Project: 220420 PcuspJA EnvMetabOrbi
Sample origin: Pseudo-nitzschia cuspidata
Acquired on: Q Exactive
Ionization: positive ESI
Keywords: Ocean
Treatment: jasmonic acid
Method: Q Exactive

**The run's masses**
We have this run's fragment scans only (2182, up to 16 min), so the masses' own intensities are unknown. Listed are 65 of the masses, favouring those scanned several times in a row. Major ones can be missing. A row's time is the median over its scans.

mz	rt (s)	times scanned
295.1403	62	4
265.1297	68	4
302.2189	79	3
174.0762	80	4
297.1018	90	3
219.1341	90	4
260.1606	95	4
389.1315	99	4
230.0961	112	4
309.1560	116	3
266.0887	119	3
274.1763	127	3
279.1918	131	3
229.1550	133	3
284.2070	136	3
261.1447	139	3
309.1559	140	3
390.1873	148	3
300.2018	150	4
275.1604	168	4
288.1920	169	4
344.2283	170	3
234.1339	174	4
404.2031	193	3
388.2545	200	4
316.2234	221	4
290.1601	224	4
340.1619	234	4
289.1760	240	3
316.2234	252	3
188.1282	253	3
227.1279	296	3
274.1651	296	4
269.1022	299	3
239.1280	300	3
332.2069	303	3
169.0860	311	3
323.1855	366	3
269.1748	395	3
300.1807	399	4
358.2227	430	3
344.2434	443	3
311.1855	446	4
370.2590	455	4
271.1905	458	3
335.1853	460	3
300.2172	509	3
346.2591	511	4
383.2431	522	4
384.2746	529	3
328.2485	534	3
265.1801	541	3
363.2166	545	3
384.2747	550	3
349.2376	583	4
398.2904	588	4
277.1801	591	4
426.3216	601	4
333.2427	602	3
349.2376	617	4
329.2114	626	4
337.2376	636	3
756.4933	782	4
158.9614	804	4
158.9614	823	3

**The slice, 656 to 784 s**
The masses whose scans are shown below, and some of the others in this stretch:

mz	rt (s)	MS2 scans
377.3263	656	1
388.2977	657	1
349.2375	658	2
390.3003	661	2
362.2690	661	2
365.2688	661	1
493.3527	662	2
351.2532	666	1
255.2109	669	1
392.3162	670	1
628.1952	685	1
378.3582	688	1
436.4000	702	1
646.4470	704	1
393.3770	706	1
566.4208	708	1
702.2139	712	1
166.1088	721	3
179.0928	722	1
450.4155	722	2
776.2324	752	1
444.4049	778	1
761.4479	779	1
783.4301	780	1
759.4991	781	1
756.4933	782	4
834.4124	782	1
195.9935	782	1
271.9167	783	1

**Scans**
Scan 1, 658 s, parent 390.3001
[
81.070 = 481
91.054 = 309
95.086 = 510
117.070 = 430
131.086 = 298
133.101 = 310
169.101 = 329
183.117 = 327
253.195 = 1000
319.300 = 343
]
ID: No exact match. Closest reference: FA 20:5 amide of glycine ([M+H]+ 360.2533), shifted by +30.0470 (+C2H6). Formula C24H39NO3, [M+H]+. The link is tentative.
Annotated peaks: 81.070 = C6H9+; 91.054 = C7H7+; 95.086 = C7H11+; 117.070 = C9H9+; 131.086 = C10H11+; 169.101 = C13H13+; 183.117 = C14H15+

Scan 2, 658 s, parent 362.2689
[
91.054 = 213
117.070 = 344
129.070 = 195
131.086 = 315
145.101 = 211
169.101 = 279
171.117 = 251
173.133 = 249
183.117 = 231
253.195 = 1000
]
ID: Composition C22H36NO3+; not identified further.
Annotated peaks: 91.054 = C7H7+; 117.070 = C9H9+; 129.070 = C10H9+; 131.086 = C10H11+; 145.101 = C11H13+; 169.101 = C13H13+; 171.117 = C13H15+ (C9H21NO3 lost); 173.133 = C13H17+ (C9H19NO3 lost); 183.117 = C14H15+; 253.195 = C19H25+

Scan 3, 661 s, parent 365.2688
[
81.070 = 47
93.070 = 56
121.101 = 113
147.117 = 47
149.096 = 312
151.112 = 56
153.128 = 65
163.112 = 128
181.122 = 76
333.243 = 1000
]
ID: Composition C22H37O4+; not identified further.
Annotated peaks: 81.070 = C6H9+; 93.070 = C7H9+; 147.117 = C11H15+; 149.096 = C10H13O+; 151.112 = C10H15O+; 153.128 = C10H17O+; 163.112 = C11H15O+; 181.122 = C11H17O2+ (C11H20O2 lost); 333.243 = C21H33O3+ (CH4O lost)

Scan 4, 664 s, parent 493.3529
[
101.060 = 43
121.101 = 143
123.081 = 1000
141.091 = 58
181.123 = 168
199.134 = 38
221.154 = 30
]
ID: Tentative composition C29H49O6+.
Annotated peaks: 101.060 = C5H9O2+; 141.091 = C8H13O2+; 181.123 = C11H17O2+

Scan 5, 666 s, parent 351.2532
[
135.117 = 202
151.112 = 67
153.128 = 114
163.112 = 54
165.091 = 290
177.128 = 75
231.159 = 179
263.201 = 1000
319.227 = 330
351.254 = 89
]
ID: C21H35O4+; most likely C21H34O4 as [M+H]+. No structure assigned.
Annotated peaks: 135.117 = C10H15+; 151.112 = C10H15O+; 153.128 = C10H17O+ (C11H18O3 lost); 163.112 = C11H15O+ (C10H20O3 lost); 165.091 = C10H13O2+ (C11H22O2 lost); 177.128 = C12H17O+ (C9H18O3 lost); 231.159 = C12H23O4+ (C9H12 lost); 263.201 = C17H27O2+ (C4H8O2 lost); 319.227 = C20H31O3+ (CH4O lost); 351.254 = C21H35O4+ (precursor)

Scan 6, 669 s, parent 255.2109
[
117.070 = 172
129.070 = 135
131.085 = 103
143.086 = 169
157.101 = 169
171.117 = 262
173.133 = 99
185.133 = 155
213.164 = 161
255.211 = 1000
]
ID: Composition C19H27+; not identified further.
Annotated peaks: 117.070 = C9H9+ (C10H18 lost); 129.070 = C10H9+ (C9H18 lost); 131.085 = C10H11+ (C9H16 lost); 143.086 = C11H11+ (C8H16 lost); 157.101 = C12H13+ (C7H14 lost); 171.117 = C13H15+ (C6H12 lost); 173.133 = C13H17+ (C6H10 lost); 185.133 = C14H17+ (C5H10 lost); 213.164 = C16H21+ (C3H6 lost); 255.211 = C19H27+ (precursor)

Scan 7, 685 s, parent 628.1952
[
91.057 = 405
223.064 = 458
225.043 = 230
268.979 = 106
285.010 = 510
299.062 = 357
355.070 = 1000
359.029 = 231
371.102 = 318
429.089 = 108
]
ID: Likely siloxane background ion.

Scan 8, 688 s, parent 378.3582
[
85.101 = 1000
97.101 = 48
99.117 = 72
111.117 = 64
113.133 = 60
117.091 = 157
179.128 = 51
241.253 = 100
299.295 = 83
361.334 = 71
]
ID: C21H48NO4+; most likely C21H44O4 as [M+NH4]+. No structure assigned. Class: Organooxygen compounds.
Annotated peaks: 85.101 = C6H13+; 97.101 = C7H13+; 99.117 = C7H15+; 111.117 = C8H15+; 113.133 = C8H17+; 117.091 = C6H13O2+; 179.128 = C8H19O4+ (C13H29N lost); 299.295 = C19H39O2+

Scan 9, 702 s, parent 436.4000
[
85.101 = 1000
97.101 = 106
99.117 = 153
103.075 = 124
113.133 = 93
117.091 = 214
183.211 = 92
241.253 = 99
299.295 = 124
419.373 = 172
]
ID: C24H54NO5+; most likely C24H50O5 as [M+NH4]+. No structure assigned. Class: Organooxygen compounds.
Annotated peaks: 85.101 = C6H13+; 97.101 = C7H13+; 99.117 = C7H15+; 103.075 = C5H11O2+; 113.133 = C8H17+; 117.091 = C6H13O2+; 183.211 = C13H27+; 419.373 = C24H51O5+ (NH3 lost)
Possible structures for C24H50O5 [M+NH4]+ (probability): CCCCCCCCCCCCCOCC(C)OCC(C)OCC(C)OCCO (in silico): 7%; CCCCCCCCCCCCCOCC(C)OCC(C)OCCOCCOC (in silico): 6%; something else: 87%

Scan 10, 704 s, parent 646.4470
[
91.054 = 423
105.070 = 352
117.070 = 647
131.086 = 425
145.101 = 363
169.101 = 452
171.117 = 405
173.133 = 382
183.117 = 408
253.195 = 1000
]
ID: Tentative composition C41H60NO5+.
Annotated peaks: 91.054 = C7H7+; 105.070 = C8H9+; 117.070 = C9H9+; 131.086 = C10H11+; 145.101 = C11H13+; 169.101 = C13H13+; 171.117 = C13H15+; 173.133 = C13H17+; 183.117 = C14H15+; 253.195 = C19H25+

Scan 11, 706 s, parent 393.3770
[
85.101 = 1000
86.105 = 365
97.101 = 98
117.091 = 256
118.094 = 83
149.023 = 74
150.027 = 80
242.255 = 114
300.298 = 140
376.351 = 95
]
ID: C22H50NO4+; most likely C22H46O4 as [M+NH4]+. No structure assigned. Class: Organooxygen compounds. What was isolated is the M+1 isotope of that ion.

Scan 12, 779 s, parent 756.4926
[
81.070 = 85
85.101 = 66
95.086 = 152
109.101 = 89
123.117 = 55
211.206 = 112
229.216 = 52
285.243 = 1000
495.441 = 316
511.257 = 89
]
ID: Level 3: SQDG 14:0_14:0 | C37H70O12S | [M+NH4]+.
Annotated peaks: 81.070 = C6H9+; 85.101 = C6H13+; 95.086 = C7H11+; 109.101 = C8H13+; 123.117 = C9H15+; 211.206 = C14H27O+; 229.216 = C14H29O2+; 285.243 = C17H33O3+; 495.441 = C31H59O4+; 511.257 = C23H43O10S+

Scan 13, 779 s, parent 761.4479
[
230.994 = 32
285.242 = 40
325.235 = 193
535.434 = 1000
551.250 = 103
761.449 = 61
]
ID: Elutes with scan 12, and together they fit one molecule, C37H70O12S, as [M+NH4]+ there and [M+Na]+ here. Probably SQDG 28:0, C37H70O12S, as [M+Na]+.
Annotated peaks: 285.242 = C17H33O3+; 325.235 = C17H34NaO4+; 535.434 = C31H60NaO5+; 551.250 = C23H44NaO11S+; 761.449 = C37H70NaO12S+ (precursor)

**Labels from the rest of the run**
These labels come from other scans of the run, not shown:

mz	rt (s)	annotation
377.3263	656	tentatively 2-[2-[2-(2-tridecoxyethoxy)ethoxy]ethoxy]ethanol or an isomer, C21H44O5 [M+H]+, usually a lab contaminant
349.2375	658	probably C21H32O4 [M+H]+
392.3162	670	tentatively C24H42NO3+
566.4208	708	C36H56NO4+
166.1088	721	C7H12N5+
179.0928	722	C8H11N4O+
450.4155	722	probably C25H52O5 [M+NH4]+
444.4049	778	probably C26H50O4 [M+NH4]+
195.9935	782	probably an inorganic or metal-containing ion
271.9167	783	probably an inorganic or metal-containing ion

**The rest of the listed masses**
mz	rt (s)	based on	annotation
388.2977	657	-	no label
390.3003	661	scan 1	probably C24H39NO3 [M+H]+
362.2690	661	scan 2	C22H36NO3+
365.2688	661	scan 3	C22H37O4+
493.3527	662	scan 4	tentatively C29H49O6+
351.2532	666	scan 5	probably C21H34O4 [M+H]+
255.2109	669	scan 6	C19H27+
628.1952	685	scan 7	probably a siloxane background ion
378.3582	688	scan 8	probably C21H44O4 [M+NH4]+
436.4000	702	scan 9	probably C24H50O5 [M+NH4]+
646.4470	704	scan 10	tentatively C41H60NO5+
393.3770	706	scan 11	perhaps an isotope peak of C22H50NO4+
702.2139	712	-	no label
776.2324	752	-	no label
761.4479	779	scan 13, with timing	probably [M+Na]+ of the molecule that gives 756.4933 (SQDG 14:0_14:0)
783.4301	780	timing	probably [M+2Na-H]+ of the molecule that gives 756.4933 (SQDG 14:0_14:0)
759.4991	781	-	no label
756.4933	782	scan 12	SQDG 14:0_14:0, C37H70O12S [M+NH4]+
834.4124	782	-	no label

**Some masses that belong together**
- At 782 s, 3 masses probably come from one molecule, SQDG 14:0_14:0 (C37H70O12S): 756.4933 [M+NH4]+, 761.4479 [M+Na]+ and 783.4301 [M+2Na-H]+.